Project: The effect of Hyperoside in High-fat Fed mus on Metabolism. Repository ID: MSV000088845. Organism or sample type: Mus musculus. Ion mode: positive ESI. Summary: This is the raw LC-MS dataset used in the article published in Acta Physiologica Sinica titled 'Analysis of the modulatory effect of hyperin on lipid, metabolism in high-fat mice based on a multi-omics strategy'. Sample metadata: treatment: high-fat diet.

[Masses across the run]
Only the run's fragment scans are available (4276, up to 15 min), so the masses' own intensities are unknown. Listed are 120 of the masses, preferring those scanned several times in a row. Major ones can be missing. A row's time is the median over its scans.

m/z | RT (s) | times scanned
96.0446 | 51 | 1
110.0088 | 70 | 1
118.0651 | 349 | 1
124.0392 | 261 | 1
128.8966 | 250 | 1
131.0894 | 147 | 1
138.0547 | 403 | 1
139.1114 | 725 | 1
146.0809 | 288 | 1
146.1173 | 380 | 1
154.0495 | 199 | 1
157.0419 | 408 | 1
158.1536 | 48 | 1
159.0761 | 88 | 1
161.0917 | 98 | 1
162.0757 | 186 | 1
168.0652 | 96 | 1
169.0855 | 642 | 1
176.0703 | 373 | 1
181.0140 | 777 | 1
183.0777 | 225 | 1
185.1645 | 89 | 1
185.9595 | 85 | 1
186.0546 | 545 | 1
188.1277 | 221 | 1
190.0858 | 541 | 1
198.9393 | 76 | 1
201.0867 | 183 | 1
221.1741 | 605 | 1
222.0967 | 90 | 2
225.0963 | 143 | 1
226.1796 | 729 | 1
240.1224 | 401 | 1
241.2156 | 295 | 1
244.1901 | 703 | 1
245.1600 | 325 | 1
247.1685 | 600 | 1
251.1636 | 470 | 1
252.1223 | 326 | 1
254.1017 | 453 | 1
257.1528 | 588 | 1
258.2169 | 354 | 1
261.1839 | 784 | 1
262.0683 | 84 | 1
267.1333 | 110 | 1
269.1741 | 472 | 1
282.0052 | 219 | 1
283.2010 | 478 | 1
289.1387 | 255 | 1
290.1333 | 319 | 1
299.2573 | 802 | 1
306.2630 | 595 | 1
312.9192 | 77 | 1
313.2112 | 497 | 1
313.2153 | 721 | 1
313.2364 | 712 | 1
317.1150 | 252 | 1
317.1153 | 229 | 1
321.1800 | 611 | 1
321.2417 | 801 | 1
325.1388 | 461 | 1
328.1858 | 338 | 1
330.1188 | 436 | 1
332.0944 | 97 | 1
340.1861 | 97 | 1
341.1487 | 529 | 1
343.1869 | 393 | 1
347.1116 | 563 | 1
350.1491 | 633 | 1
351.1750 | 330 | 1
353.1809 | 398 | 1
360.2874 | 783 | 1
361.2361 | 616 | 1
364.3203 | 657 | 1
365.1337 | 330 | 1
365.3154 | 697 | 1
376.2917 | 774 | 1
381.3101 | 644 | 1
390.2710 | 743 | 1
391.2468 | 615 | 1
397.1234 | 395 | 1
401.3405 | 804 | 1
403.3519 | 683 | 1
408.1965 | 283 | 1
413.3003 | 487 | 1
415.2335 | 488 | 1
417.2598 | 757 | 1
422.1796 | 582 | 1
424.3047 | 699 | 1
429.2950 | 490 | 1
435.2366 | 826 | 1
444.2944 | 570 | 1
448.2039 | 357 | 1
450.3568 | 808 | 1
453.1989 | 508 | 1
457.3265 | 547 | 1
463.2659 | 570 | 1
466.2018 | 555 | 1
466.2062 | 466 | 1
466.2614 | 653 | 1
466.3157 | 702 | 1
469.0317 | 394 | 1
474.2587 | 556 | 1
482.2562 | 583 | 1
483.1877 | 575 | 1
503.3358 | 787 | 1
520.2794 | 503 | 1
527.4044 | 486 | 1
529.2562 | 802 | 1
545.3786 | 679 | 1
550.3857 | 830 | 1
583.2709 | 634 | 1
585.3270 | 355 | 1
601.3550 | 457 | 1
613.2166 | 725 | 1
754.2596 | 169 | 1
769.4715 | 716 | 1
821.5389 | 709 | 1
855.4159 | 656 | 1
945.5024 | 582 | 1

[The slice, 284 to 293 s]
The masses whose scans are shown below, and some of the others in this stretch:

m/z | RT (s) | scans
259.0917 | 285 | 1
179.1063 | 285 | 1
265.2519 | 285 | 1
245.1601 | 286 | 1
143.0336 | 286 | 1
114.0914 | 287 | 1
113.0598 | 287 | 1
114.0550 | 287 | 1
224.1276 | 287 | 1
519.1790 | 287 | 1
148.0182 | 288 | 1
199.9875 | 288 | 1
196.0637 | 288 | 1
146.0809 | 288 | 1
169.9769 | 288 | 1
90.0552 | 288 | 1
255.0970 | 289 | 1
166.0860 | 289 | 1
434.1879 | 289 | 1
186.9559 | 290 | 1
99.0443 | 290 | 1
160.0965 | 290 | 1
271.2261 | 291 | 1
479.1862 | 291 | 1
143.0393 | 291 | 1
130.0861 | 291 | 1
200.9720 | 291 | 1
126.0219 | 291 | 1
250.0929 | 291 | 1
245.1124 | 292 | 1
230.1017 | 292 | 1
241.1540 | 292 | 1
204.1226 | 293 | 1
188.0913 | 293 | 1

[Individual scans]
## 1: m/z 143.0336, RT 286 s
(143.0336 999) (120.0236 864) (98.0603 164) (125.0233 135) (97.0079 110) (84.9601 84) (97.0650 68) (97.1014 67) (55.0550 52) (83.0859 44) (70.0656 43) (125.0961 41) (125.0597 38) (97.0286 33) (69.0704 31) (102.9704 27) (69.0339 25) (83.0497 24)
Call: Ion C6H7O4+, likely [M+H]+ of C6H6O4; structure open.

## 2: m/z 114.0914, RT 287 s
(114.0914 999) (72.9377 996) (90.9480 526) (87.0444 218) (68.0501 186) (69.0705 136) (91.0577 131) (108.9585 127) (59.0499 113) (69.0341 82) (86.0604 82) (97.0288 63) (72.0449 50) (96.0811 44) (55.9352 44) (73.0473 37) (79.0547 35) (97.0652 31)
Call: Ion C6H12NO+, likely [M+H]+ of C6H11NO; structure open.

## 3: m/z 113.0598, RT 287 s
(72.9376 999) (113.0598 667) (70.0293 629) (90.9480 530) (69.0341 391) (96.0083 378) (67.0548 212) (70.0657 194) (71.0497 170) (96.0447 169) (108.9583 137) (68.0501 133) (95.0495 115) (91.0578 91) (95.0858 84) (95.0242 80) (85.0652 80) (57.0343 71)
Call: Mass differences fit H2O to 95.0495, C2H2O to 71.0497, CH2O2 to 67.0548. Low-mass fragments fit 95.0495 C6H7O+, 85.0652 C5H9O+.

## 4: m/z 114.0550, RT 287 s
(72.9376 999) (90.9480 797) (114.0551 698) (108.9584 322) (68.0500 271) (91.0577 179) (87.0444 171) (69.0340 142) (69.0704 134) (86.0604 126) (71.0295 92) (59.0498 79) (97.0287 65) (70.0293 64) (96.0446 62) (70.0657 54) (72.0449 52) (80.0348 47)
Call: Best ion formula, uncertain: C5H8NO2+. This spectrum alone may not be enough to confirm it.

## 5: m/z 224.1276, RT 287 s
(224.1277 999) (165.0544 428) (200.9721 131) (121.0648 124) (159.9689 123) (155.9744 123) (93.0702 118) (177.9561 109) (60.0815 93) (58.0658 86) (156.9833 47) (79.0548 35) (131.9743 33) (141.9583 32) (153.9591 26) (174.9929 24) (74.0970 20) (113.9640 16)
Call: Best ion formula, uncertain: C12H18NO3+.
Fragment ions: 224.1277: C12H18NO3+ precursor; 165.0544: C9H9O3+; 121.0648: C8H9O+; 93.0702: C7H9+; 79.0548: C6H7+; 74.0970: C4H12N+; 60.0815: C3H10N+; 58.0658: C3H8N+

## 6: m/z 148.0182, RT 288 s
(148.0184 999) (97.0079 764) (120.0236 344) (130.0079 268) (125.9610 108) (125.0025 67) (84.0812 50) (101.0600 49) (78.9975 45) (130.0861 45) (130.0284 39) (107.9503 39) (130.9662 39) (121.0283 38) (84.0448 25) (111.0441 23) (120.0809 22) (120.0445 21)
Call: Mass differences fit H2O to 130.0079, CO to 120.0236.

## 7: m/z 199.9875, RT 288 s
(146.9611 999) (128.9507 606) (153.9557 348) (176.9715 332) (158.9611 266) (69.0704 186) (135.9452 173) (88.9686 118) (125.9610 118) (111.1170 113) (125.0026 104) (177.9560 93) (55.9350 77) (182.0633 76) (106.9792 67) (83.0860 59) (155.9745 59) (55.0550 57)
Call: Likely inorganic or metal-containing ion.

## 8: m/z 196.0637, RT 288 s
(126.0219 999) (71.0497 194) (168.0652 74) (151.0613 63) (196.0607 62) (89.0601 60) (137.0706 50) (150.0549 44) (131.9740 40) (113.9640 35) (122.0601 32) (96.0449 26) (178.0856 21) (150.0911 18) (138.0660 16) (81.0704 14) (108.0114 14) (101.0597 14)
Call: Ion C6H14NO4S+, likely [M+H]+ of C6H13NO4S; structure open.
Fragment ions: 126.0219: C2H8NO3S+; 89.0601: C4H9O2+; 71.0497: C4H7O+
Chance of each structure for C6H13NO4S [M+H]+: 2-(butanoylamino)ethanesulfonic acid, CCCC(=O)NCCS(=O)(=O)O (in silico): 0.14; something else: 0.86

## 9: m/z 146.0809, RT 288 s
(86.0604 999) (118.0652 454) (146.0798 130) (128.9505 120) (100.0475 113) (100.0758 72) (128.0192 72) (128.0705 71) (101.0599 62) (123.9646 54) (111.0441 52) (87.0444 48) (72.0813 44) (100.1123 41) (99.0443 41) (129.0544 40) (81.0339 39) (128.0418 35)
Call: Tentatively 4-acetamidobutanoate, CC(=O)NCCCC(=O)O (C6H11NO3, [M+H]+).
Fragment ions: 146.0798: C6H12NO3+ precursor; 129.0544: C6H9O3+; 128.0705: C6H10NO2+; 111.0441: C6H7O2+; 101.0599: C5H9O2+; 100.0758: C5H10NO+; 99.0443: C5H7O2+; 87.0444: C4H7O2+; 86.0604: C4H8NO+; 72.0813: C4H10N+
Chance of each structure for C6H11NO3 [M+H]+: 4-acetamidobutanoate, CC(=O)NCCCC(=O)O: 0.64; something else: 0.36

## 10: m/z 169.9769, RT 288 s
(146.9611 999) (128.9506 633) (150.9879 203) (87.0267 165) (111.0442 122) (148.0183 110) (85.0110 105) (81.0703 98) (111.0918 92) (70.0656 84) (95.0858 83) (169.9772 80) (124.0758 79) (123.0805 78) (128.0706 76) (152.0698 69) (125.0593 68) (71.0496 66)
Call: Reads as iron adduct ion (FeC4H6N2O2+).

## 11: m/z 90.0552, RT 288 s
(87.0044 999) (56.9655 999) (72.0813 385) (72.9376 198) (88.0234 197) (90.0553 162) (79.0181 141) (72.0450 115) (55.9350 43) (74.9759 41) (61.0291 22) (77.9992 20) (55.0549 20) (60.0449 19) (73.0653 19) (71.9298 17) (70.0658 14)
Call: Mass differences fit H2O to 72.0450.

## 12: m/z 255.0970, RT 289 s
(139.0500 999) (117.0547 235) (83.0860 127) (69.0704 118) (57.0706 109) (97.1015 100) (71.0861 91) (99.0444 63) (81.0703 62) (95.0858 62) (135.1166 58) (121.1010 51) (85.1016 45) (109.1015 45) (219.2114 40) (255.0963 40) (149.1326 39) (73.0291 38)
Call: Ion formula C11H15N2O5+; adduct and structure open.
Fragment ions: 255.0963: C11H15N2O5+ precursor; 139.0500: C6H7N2O2+; 135.1166: C10H15+; 121.1010: C9H13+; 117.0547: C5H9O3+; 109.1015: C8H13+; 99.0444: C5H7O2+; 97.1015: C7H13+; 95.0858: C7H11+; 83.0860: C6H11+; 81.0703: C6H9+; 71.0861: C5H11+; 69.0704: C5H9+; 57.0706: C4H9+

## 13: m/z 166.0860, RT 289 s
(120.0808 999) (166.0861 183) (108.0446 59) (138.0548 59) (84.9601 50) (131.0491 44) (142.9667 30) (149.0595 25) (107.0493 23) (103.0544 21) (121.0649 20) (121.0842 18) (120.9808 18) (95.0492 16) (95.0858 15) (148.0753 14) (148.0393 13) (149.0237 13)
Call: [M+H]+ of Phenylalanine (C9H11NO2); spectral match. C(c1ccccc1)C(N)C(=O)O. Compound class: Organic acids and derivatives / Carboxylic acids and derivatives.
Fragment ions: 166.0861: C9H12NO2+ precursor; 149.0595: C9H9O2+; 131.0491: C9H7O+; 120.0808: C8H10N+; 107.0493: C7H7O+; 103.0544: C8H7+

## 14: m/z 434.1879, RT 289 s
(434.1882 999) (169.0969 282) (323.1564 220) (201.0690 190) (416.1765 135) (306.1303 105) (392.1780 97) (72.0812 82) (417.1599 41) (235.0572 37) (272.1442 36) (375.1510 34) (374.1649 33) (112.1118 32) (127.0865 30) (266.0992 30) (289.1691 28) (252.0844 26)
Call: Mass differences fit C2H2O to 392.1780. Low-mass fragments fit 169.0969 C8H13N2O2+, 127.0865 C6H11N2O+, 112.1118 C7H14N+, 72.0812 C4H10N+. Tentative formulas, best first: C17H32N5O4S2+ 0.13.

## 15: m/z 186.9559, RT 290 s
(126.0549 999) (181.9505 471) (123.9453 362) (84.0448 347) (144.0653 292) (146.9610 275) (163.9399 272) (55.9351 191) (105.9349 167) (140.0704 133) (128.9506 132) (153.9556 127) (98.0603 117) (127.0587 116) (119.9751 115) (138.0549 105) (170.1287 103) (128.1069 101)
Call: Reads as iron adduct ion (FeC4H5NO4+).

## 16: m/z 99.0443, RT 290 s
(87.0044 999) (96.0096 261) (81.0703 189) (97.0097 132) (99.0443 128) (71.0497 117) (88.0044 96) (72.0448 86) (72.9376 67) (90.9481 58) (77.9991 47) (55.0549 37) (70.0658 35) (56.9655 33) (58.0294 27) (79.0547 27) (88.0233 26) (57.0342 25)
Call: Best ion formula, uncertain: C5H7O2+. Much of the strong signal is not assigned to this ion.

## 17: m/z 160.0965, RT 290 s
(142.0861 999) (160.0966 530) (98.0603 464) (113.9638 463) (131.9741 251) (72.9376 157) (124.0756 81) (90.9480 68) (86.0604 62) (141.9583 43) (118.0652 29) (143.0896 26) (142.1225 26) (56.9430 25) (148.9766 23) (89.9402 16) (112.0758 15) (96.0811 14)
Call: Mass differences fit H2O to 142.0861. Low-mass fragments fit 142.0861 C7H12NO2+, 98.0603 C5H8NO+, 86.0604 C4H8NO+.

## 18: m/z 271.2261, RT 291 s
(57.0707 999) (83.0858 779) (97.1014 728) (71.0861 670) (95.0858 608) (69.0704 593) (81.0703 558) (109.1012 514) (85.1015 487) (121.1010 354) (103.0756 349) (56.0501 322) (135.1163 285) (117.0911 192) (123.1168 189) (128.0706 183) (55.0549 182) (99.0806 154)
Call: Low-mass fragments fit 123.1168 C9H15+, 117.0911 C6H13O2+, 109.1012 C8H13+, 103.0756 C5H11O2+, 99.0806 C6H11O+, 97.1014 C7H13+, 95.0858 C7H11+, 85.1015 C6H13+, 83.0858 C6H11+, 81.0703 C6H9+, 69.0704 C5H9+.

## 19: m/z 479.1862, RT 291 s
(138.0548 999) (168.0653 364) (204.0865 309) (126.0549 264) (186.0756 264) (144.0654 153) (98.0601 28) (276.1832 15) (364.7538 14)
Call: Likely (NAG)(NAM)-None, CC(=O)NC1C(OC2C(CO)OC(O)C(NC(C)=O)C2OC(C)C(=O)O)OC(CO)C(O)C1O or a close isomer (C19H32N2O13, [M+H-H2O]+). Likely class: Organooxygen compounds.
Fragment ions: 204.0865: C8H14NO5+; 186.0756: C8H12NO4+; 168.0653: C8H10NO3+; 144.0654: C6H10NO3+; 138.0548: C7H8NO2+; 126.0549: C6H8NO2+
Chance of each structure: (NAG)(NAM)-None, CC(=O)NC1C(OC2C(CO)OC(O)C(NC(C)=O)C2OC(C)C(=O)O)OC(CO)C(O)C1O as [M+H-H2O]+: 0.24; (NAG)(anNAM)-None, CC(=O)NC1C(OC2C3COC(O3)C(NC(C)=O)C2OC(C)C(=O)O)OC(CO)C(O)C1O as [M+H]+: 0.07; beta-MurNAc-(1->4)-GlcpNAc, CC(=O)NC1C(O)OC(CO)C(OC2OC(CO)C(O)C(OC(C)C(=O)O)C2NC(C)=O)C1O as [M+H-H2O]+: 0.07; CC(=O)NC1C(OC(=O)C(C)OC2C(O)C(CO)OC(O)C2NC(C)=O)OC(CO)C(O)C1O as [M+H-H2O]+: 0.03; something else: 0.59

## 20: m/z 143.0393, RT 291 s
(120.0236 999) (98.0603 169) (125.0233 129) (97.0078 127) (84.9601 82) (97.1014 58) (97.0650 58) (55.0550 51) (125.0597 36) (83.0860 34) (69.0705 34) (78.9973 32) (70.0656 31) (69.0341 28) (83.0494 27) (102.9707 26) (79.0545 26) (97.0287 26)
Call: Low-mass fragments fit 98.0603 C5H8NO+, 97.0650 C6H9O+.

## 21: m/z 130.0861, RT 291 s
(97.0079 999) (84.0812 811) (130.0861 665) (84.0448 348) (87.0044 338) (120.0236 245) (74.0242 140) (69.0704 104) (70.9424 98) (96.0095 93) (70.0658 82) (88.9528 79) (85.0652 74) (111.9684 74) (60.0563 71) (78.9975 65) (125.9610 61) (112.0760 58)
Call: Ion formula C6H12NO2+; adduct and structure open.

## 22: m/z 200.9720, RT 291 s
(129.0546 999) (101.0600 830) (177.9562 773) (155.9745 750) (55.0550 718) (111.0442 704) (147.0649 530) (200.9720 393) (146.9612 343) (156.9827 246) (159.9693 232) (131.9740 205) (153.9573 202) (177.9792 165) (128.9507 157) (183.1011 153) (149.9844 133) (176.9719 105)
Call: Mass differences fit CO2 to 156.9827.

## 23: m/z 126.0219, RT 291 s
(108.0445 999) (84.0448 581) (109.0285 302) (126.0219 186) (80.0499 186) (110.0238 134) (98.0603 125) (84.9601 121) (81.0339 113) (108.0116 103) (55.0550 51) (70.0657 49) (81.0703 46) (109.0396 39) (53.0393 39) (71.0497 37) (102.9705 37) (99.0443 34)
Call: Best ion formula, uncertain: C2H8NO3S+. Much of the strong signal is not assigned to this ion.

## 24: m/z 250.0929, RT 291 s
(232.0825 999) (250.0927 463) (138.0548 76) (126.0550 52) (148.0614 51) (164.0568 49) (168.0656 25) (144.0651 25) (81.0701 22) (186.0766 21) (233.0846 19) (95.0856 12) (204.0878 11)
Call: Ion C10H12N5O3+, likely [M+H]+ of C10H11N5O3; structure open.
Fragment ions: 250.0927: C10H12N5O3+ precursor; 232.0825: C10H10N5O2+; 164.0568: C6H6N5O+; 148.0614: C6H6N5+; 138.0548: C7H8NO2+; 126.0550: C6H8NO2+
Chance of each structure for C10H11N5O3 [M+H]+: O=C(O)C(=CCNc1ncnc2nc[nH]c12)CO (in silico): 0.08; 8,5'-Cyclo-2'-deoxyadenosine, Nc1ncnc2c1nc1n2C2CC(O)C(O2)C1O: 0.06; something else: 0.86

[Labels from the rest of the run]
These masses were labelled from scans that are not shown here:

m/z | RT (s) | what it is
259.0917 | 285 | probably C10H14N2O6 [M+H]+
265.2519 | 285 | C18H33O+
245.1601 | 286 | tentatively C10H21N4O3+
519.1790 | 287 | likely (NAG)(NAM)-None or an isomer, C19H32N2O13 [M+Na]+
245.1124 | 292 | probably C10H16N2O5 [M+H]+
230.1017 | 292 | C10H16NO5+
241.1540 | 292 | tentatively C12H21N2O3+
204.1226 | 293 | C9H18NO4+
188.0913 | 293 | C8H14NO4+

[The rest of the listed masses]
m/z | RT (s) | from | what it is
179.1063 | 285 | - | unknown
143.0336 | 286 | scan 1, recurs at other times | probably C6H6O4 [M+H]+ (perhaps background, or a peak's tail)
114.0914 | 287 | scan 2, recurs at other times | probably C6H11NO [M+H]+ (perhaps background, or a peak's tail)
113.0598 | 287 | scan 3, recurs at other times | unknown (perhaps background, or a peak's tail)
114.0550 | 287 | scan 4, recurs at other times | tentatively C5H8NO2+ (perhaps background, or a peak's tail)
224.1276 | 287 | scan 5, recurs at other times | tentatively C12H18NO3+ (perhaps background, or a peak's tail)
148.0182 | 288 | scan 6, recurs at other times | unknown (perhaps background, or a peak's tail)
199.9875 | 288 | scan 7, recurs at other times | probably an inorganic or metal-containing ion (perhaps background, or a peak's tail)
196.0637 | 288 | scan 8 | probably C6H13NO4S [M+H]+
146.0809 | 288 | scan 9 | tentatively 4-acetamidobutanoate, C6H11NO3 [M+H]+
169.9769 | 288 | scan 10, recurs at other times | probably an iron adduct ion (perhaps background, or a peak's tail)
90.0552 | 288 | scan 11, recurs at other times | unknown (perhaps background, or a peak's tail)
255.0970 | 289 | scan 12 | C11H15N2O5+
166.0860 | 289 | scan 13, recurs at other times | putatively Phenylalanine, C9H11NO2 [M+H]+ (perhaps background, or a peak's tail)
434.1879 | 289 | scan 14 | unknown
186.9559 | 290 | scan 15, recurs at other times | probably an iron adduct ion (perhaps background, or a peak's tail)
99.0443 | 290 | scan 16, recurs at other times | tentatively C5H7O2+ (the spectrum may be mixed) (perhaps background, or a peak's tail)
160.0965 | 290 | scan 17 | unknown
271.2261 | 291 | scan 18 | unknown
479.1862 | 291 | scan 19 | likely (NAG)(NAM)-None or an isomer, C19H32N2O13 [M+H-H2O]+
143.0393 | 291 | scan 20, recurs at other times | unknown (perhaps background, or a peak's tail)
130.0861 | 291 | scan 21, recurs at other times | probably C6H12NO2+ (perhaps background, or a peak's tail)
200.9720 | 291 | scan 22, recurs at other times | unknown (perhaps background, or a peak's tail)
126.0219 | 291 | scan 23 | tentatively C2H8NO3S+ (the spectrum may be mixed)
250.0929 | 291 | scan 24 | probably C10H11N5O3 [M+H]+